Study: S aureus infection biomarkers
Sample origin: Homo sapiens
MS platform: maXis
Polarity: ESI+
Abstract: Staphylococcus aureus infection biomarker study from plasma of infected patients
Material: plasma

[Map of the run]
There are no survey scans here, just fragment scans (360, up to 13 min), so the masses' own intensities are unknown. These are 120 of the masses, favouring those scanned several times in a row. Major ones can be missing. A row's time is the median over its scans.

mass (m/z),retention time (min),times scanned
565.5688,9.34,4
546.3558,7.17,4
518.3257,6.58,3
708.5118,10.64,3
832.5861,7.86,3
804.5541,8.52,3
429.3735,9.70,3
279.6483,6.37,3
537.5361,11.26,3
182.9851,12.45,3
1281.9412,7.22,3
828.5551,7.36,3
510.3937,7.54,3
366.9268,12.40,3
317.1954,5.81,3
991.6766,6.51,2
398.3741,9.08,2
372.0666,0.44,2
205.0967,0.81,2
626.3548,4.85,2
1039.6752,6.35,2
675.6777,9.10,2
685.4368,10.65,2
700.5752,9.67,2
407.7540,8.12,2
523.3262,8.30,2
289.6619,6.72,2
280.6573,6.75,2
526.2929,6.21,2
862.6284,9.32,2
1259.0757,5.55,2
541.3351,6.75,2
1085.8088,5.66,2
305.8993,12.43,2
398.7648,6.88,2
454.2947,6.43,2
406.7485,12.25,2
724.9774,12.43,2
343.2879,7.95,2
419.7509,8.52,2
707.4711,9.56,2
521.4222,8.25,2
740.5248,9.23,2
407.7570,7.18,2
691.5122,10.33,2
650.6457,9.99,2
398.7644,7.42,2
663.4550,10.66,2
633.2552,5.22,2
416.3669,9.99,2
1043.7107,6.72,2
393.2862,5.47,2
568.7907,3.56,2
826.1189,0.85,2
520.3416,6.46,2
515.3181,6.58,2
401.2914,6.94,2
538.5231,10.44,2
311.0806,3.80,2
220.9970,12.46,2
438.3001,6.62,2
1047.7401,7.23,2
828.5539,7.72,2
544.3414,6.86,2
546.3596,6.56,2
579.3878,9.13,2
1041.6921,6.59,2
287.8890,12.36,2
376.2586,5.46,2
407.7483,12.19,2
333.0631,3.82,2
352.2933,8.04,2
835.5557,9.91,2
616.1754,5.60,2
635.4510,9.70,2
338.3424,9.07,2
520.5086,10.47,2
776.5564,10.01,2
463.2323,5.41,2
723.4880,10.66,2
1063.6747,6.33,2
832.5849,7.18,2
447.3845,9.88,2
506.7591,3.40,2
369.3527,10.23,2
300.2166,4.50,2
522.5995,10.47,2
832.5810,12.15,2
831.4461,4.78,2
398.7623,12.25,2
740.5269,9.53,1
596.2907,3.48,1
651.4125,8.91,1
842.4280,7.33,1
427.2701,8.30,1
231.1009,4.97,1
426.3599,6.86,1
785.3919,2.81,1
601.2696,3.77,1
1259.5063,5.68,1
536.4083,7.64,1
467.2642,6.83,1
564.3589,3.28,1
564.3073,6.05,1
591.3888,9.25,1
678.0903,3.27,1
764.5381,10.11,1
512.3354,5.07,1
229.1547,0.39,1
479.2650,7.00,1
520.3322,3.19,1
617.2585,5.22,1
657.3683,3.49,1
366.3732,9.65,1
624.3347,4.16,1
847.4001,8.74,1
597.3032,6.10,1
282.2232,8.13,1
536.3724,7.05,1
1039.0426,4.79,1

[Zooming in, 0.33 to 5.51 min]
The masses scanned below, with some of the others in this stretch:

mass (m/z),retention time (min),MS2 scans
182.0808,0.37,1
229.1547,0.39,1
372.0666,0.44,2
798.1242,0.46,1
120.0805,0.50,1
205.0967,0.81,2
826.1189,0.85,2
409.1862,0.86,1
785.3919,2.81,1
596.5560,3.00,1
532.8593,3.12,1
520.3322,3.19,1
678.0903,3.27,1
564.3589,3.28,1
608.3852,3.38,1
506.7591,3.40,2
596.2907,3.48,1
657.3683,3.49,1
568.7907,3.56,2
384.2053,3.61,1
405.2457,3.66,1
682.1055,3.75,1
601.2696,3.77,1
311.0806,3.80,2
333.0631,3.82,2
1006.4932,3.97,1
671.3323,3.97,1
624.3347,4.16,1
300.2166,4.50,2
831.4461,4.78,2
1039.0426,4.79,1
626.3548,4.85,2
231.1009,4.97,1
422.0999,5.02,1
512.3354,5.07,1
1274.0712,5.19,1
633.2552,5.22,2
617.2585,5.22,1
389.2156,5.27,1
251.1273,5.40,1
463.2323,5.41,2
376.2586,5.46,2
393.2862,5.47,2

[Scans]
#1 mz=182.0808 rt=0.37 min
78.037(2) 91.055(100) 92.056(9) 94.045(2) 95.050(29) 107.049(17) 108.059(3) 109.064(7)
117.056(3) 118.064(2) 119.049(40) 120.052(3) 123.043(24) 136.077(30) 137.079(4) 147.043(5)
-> Level 2: Tyrosine | C9H11NO3 | [M+H]+ | NC(Cc1ccc(O)cc1)C(=O)O The spectrum does not separate it from 3-Hydroxyphenylalanine (NC(Cc1cccc(O)c1)C(=O)O).
Assigned peaks: 147.043 = C9H7O2+; 136.077 = C8H10NO+; 123.043 = C7H7O2+; 119.049 = C8H7O+; 117.056 = C5H9O3+; 109.064 = C7H9O+; 107.049 = C7H7O+; 95.050 = C6H7O+; 91.055 = C7H7+

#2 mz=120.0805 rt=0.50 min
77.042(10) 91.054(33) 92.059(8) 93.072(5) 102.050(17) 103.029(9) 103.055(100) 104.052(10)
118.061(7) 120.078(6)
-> The ion is C8H10N+.
Assigned peaks: 103.055 = C8H7+; 93.072 = C7H9+; 91.054 = C7H7+

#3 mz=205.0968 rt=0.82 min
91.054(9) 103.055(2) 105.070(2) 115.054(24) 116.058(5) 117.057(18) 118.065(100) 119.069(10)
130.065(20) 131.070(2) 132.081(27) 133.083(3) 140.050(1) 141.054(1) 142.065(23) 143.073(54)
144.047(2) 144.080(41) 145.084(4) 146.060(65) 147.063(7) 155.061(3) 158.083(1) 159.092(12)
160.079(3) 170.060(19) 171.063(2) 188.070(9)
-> Level 2: Tryptophan | C11H12N2O2 | [M+H]+ | NC(Cc1c[nH]c2ccccc12)C(=O)O Regioisomers cannot be ruled out by MS2.
Assigned peaks: 188.070 = C11H10NO2+; 170.060 = C11H8NO+; 159.092 = C10H11N2+ tryptophan immonium; 146.060 = C9H8NO+; 144.080 = C10H10N+; 142.065 = C10H8N+; 132.081 = C9H10N+; 130.065 = C9H8N+ indolylmethyl (quinolinium); 118.065 = C8H8N+; 115.054 = C9H7+; 91.054 = C7H7+

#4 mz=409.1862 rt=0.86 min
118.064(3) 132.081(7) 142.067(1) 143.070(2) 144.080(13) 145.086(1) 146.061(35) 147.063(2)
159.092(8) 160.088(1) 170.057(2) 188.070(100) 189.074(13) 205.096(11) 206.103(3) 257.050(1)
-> The ion is C22H25N4O4+.
Assigned peaks: 205.096 = C11H13N2O2+; 188.070 = C11H10NO2+; 159.092 = C10H11N2+; 146.061 = C9H8NO+; 144.080 = C10H10N+; 132.081 = C9H10N+

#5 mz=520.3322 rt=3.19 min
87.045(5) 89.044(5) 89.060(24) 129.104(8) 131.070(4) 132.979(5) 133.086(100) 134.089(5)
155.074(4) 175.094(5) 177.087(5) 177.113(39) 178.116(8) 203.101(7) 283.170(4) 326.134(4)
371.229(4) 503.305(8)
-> Tentative: undecaethylene glycol (C22H46O12, [M+NH4]+), OCCOCCOCCOCCOCCOCCOCCOCCOCCOCCOCCO, or a close isomer.
Assigned peaks: 503.305 = C22H47O12+; 177.113 = C8H17O4+; 133.086 = C6H13O3+; 131.070 = C6H11O3+; 89.060 = C4H9O2+; 87.045 = C4H7O2+

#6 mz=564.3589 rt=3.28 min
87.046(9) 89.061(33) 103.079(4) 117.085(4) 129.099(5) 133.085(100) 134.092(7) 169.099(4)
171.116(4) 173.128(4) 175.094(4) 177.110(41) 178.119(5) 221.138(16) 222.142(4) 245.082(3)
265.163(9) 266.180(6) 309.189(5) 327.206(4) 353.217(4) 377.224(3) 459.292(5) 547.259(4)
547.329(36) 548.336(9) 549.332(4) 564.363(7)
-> Formula C24H50O13, ion [M+NH4]+. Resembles dodecaethylene glycol (OCCOCCOCCOCCOCCOCCOCCOCCOCCOCCOCCOCCO) but not peak for peak; possibly an isomer.
Assigned peaks: 564.363 = precursor; 547.329 = C24H51O13+; 265.163 = C12H25O6+; 221.138 = C10H21O5+; 177.110 = C8H17O4+; 133.085 = C6H13O3+; 89.061 = C4H9O2+

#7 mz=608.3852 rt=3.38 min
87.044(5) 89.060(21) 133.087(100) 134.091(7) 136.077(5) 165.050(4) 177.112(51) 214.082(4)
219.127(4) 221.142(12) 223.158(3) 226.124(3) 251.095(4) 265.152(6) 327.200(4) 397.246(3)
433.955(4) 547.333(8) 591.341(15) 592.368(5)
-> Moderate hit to HO-PEG13-OH, OCCOCCOCCOCCOCCOCCOCCOCCOCCOCCOCCOCCOCCO; C26H54O14 as [M+NH4]+. The formula is firmer than the structure.
Assigned peaks: 177.112 = C8H17O4+; 133.087 = C6H13O3+; 89.060 = C4H9O2+; 87.044 = C4H7O2+

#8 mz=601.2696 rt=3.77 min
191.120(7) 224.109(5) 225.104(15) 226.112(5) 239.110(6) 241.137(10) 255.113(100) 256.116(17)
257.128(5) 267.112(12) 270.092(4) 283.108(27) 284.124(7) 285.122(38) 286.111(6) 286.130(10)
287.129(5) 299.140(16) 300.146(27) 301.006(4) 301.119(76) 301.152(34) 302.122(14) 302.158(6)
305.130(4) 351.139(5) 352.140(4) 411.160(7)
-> C33H37N4O7+; most likely C33H36N4O7 as [M+H]+. No structure assigned. Class: Tetrapyrroles and derivatives.
Assigned peaks: 352.140 = C17H22NO7+; 301.119 = C16H17N2O4+; 300.146 = C14H22NO6+; 286.130 = C13H20NO6+; 284.124 = C12H18N3O5+; 283.108 = C16H15N2O3+; 257.128 = C15H17N2O2+; 255.113 = C15H15N2O2+; 241.137 = C8H21N2O6+; 239.110 = C9H19O7+; 225.104 = C14H13N2O+; 224.109 = C15H14NO+; 191.120 = C11H15N2O+

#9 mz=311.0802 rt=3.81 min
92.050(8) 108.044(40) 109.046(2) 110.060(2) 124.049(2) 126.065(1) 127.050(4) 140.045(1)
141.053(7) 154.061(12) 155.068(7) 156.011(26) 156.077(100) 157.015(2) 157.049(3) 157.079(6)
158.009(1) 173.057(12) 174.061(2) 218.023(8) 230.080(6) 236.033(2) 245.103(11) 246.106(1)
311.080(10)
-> Likely Sulfadimethoxine, COc1cc(NS(=O)(=O)c2ccc(N)cc2)nc(OC)n1 (C12H14N4O4S, [M+H]+). Class: Benzene and substituted derivatives.
Structure candidates for C12H14N4O4S [M+H]+, most likely first: 78% Sulfadimethoxine, COc1cc(NS(=O)(=O)c2ccc(N)cc2)nc(OC)n1; 9% sulphamoprine, COc1cc(OC)nc(NS(=O)(=O)c2ccc(N)cc2)n1; 5% Sulfadoxine, COc1ncnc(NS(=O)(=O)c2ccc(N)cc2)c1OC; 8% other
Assigned peaks: 311.080 = precursor; 245.103 = C12H13N4O2+; 218.023 = C6H8N3O4S+; 173.057 = C6H9N2O4+; 156.077 = C6H10N3O2+; 156.011 = C6H6NO2S+; 154.061 = C6H8N3O2+; 108.044 = C6H6NO+; 92.050 = C6H6N+

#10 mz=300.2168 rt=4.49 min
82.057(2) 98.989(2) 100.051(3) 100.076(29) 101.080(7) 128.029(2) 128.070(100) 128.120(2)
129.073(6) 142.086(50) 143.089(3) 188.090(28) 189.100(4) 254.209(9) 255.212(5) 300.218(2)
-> C16H30NO4+; most likely C16H29NO4 as [M+H]+. No structure assigned. Class: Carboxylic acids and derivatives.
Structure candidates for C16H29NO4 [M+H]+, most likely first: 22% 4-(2-ethylhexoxy)-4-oxo-2-pyrrolidin-1-ylbutanoic acid, CCCCC(CC)COC(=O)CC(C(=O)O)N1CCCC1; 8% CCCCC(CC)COC(=O)CCN1CCCC1C(=O)O (in silico); 70% other
Assigned peaks: 300.218 = precursor; 254.209 = C15H28NO2+; 142.086 = C7H12NO2+; 128.070 = C6H10NO2+; 100.076 = C5H10NO+

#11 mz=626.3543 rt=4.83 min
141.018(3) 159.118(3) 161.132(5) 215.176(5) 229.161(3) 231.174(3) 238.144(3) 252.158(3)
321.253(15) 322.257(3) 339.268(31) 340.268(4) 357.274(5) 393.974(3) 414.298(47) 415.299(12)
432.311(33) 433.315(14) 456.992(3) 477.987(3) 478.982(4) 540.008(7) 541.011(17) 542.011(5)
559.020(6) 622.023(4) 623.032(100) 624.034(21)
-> C32H52NO11+; most likely C32H51NO11 as [M+H]+. No structure assigned.

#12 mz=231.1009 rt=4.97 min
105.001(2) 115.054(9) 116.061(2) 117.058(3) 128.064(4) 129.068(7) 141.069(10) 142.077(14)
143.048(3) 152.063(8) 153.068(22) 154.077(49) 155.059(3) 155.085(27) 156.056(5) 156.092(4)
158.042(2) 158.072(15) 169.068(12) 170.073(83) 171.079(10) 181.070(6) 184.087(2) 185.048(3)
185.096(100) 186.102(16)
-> C14H15O3+; most likely C14H14O3 as [M+H]+. No structure assigned.
Assigned peaks: 185.096 = C13H13O+; 155.085 = C12H11+; 153.068 = C12H9+; 141.069 = C11H9+; 115.054 = C9H7+

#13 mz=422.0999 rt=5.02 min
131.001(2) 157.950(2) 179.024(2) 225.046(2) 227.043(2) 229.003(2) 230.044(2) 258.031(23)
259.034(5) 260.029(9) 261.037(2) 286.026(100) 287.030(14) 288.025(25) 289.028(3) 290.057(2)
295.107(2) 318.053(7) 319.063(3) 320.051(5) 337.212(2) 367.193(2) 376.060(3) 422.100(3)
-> Likely O-Des[2-aminoethyl]-O-carboxymethyl dehydroamlodipine, CCOC(=O)c1c(COCC(=O)O)nc(C)c(C(=O)OC)c1-c1ccccc1Cl (C20H20ClNO7, [M+H]+).
Structure candidates for C20H20ClNO7 [M+H]+, most likely first: 88% O-Des[2-aminoethyl]-O-carboxymethyl dehydroamlodipine, CCOC(=O)c1c(COCC(=O)O)nc(C)c(C(=O)OC)c1-c1ccccc1Cl; 12% other
Assigned peaks: 422.100 = precursor; 318.053 = C16H13ClNO4+; 286.026 = C15H9ClNO3+; 258.031 = C14H9ClNO2+

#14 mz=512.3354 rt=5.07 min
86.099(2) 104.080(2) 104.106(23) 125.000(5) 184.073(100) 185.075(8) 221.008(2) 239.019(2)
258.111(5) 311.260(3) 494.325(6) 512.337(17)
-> A weak lead: LPC 16:0;O, C24H50NO8P, [M+H]+. This scan alone may not settle the call.
Assigned peaks: 512.337 = precursor; 494.325 = C24H49NO7P+; 125.000 = C2H6O4P+; 104.106 = C5H14NO+

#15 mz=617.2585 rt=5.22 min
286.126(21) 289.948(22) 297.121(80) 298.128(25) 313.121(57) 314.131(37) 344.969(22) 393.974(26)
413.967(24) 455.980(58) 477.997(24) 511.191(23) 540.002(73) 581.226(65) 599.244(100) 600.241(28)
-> Tentative composition C33H37N4O8+. This scan alone may not settle the call.
Assigned peaks: 600.241 = C33H34N3O8+; 599.244 = C33H35N4O7+; 511.191 = C30H27N2O6+; 314.131 = C20H16N3O+

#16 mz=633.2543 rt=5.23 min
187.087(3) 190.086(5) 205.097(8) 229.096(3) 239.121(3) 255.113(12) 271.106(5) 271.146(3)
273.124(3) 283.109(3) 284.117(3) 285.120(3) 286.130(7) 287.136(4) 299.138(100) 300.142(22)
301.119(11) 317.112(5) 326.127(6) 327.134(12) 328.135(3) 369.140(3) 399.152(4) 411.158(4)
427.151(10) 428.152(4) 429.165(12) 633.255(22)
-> Tentative composition C33H37N4O9+.
Assigned peaks: 633.255 = precursor; 327.134 = C18H19N2O4+; 286.130 = C13H20NO6+; 255.113 = C15H15N2O2+; 205.097 = C11H13N2O2+; 190.086 = C11H12NO2+

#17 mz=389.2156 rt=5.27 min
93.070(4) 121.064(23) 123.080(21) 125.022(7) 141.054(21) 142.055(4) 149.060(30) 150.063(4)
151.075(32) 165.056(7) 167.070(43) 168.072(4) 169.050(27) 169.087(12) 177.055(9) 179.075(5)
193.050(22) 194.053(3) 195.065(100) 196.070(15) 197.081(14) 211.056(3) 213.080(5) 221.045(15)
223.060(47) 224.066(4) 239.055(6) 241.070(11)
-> Tentative composition C19H33O8+. This scan alone may not settle the call.
Assigned peaks: 197.081 = C10H13O4+; 195.065 = C10H11O4+; 193.050 = C10H9O4+; 177.055 = C10H9O3+; 169.087 = C9H13O3+; 169.050 = C8H9O4+; 167.070 = C9H11O3+; 165.056 = C9H9O3+; 151.075 = C9H11O2+; 149.060 = C9H9O2+; 141.054 = C7H9O3+; 125.022 = C6H5O3+; 123.080 = C8H11O+; 121.064 = C8H9O+

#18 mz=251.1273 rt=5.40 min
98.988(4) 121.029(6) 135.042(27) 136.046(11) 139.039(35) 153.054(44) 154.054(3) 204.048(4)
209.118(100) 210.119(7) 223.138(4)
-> C14H19O4+; most likely C14H18O4 as [M+H]+. No structure assigned.
Assigned peaks: 209.118 = C12H17O3+; 153.054 = C8H9O3+; 139.039 = C7H7O3+; 135.042 = C8H7O2+; 121.029 = C7H5O2+

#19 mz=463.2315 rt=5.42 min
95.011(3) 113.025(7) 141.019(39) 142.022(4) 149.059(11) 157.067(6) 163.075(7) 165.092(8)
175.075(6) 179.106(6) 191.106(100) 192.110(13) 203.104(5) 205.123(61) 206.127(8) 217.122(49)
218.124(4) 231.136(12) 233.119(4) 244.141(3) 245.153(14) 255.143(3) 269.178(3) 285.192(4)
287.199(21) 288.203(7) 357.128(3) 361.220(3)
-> The ion is C25H35O8+.
Assigned peaks: 287.199 = C19H27O2+; 245.153 = C16H21O2+; 231.136 = C15H19O2+; 217.122 = C14H17O2+; 205.123 = C13H17O2+; 191.106 = C12H15O2+; 179.106 = C11H15O2+; 175.075 = C11H11O2+; 165.092 = C10H13O2+; 163.075 = C10H11O2+; 149.059 = C9H9O2+; 141.019 = C6H5O4+; 113.025 = C5H5O3+

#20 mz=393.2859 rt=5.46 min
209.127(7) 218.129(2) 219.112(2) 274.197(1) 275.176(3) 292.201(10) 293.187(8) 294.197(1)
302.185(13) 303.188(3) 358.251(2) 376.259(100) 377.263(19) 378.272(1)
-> Tentatively CC(C)(C)C(=O)Nc1cc(NC(=O)C(C)(C)C)cc(NC(=O)C(C)(C)C)c1 (C21H33N3O3, [M+NH4]+).
Structure candidates for C21H33N3O3 [M+NH4]+, most likely first: 67% CC(C)(C)C(=O)Nc1cc(NC(=O)C(C)(C)C)cc(NC(=O)C(C)(C)C)c1; 5% N-[3,5-bis(2-methylbutanoylamino)phenyl]-2-methylbutanamide, CCC(C)C(=O)Nc1cc(NC(=O)C(C)CC)cc(NC(=O)C(C)CC)c1; 28% other
Assigned peaks: 376.259 = C21H34N3O3+; 293.187 = C16H25N2O3+; 292.201 = C16H26N3O2+; 209.127 = C11H17N2O2+

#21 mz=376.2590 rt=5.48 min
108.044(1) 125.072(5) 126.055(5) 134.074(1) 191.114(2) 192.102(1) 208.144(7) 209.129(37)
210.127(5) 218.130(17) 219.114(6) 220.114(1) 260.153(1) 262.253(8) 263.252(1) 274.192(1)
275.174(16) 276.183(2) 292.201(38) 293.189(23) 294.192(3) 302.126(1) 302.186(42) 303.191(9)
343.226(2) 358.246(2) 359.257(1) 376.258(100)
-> Comes out with scan 20, and together they fit one molecule, C21H33N3O3, as [M+NH4]+ there and [M+H]+ here. Likely CC(C)(C)C(=O)Nc1cc(NC(=O)C(C)(C)C)cc(NC(=O)C(C)(C)C)c1 (C21H33N3O3, [M+H]+).
Structure candidates for C21H33N3O3 [M+H]+, most likely first: 70% CC(C)(C)C(=O)Nc1cc(NC(=O)C(C)(C)C)cc(NC(=O)C(C)(C)C)c1; 30% other
Assigned peaks: 376.258 = precursor; 358.246 = C21H32N3O2+; 302.186 = C17H24N3O2+; 292.201 = C16H26N3O2+; 275.174 = C16H23N2O2+; 262.253 = C18H32N+; 219.114 = C12H15N2O2+; 218.130 = C12H16N3O+; 209.129 = C11H17N2O2+; 208.144 = C11H18N3O+; 126.055 = C6H8NO2+; 125.072 = C6H9N2O+

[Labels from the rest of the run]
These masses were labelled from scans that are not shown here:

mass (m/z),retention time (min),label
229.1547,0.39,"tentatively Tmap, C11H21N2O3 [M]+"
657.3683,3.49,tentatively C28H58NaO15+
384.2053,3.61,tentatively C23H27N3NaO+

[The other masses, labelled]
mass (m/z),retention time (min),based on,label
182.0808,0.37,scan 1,"putatively Tyrosine or an isomer, C9H11NO3 [M+H]+"
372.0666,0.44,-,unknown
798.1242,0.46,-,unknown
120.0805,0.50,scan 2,C8H10N+
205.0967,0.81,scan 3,"putatively Tryptophan, C11H12N2O2 [M+H]+"
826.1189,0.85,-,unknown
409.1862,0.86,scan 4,C22H25N4O4+
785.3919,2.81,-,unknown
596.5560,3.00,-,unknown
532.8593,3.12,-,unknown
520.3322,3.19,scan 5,"tentatively undecaethylene glycol or an isomer, C22H46O12 [M+NH4]+, usually a lab contaminant"
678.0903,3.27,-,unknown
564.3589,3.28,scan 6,"tentatively dodecaethylene glycol or an isomer, C24H50O13 [M+NH4]+, usually a lab contaminant"
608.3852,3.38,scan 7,"tentatively HO-PEG13-OH or an isomer, C26H54O14 [M+NH4]+, usually a lab contaminant"
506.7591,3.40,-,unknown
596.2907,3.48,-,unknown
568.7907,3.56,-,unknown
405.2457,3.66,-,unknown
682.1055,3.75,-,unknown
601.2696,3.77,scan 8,probably C33H36N4O7 [M+H]+
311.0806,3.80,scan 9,"likely Sulfadimethoxine, C12H14N4O4S [M+H]+, often an added standard"
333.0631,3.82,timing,"probably [M+Na]+ of the molecule that gives 311.0806 (likely Sulfadimethoxine), often an added standard"
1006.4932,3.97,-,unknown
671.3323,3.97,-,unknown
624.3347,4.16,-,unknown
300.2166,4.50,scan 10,probably C16H29NO4 [M+H]+
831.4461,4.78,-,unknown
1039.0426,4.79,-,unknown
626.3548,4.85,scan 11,probably C32H51NO11 [M+H]+
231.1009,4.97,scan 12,probably C14H14O3 [M+H]+
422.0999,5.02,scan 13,"likely O-Des[2-aminoethyl]-O-carboxymethyl dehydroamlodipine, C20H20ClNO7 [M+H]+"
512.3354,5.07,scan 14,"tentatively LPC 16:0;O, C24H50NO8P [M+H]+"
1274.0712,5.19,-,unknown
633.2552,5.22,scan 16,tentatively C33H37N4O9+
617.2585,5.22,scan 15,tentatively C33H37N4O8+
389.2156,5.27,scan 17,tentatively C19H33O8+
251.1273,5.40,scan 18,probably C14H18O4 [M+H]+
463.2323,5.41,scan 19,C25H35O8+
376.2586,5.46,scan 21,"likely CC(C)(C)C(=O)Nc1cc(NC(=O)C(C)(C)C)cc(NC(=O)C(C)(C)C)c1, C21H33N3O3 [M+H]+, usually a lab contaminant"
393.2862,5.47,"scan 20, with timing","probably [M+NH4]+ of the molecule that gives 376.2586 (C21H33N3O3), usually a lab contaminant"

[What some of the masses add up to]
- At 3.80 min, 2 masses probably come from one molecule, likely Sulfadimethoxine (C12H14N4O4S), often an added standard: 311.0806 [M+H]+ and 333.0631 [M+Na]+.
- At 5.46 min, 2 masses probably come from one molecule, likely CC(C)(C)C(=O)Nc1cc(NC(=O)C(C)(C)C)cc(NC(=O)C(C)(C)C)c1 (C21H33N3O3), usually a lab contaminant: 376.2586 [M+H]+ and 393.2862 [M+NH4]+.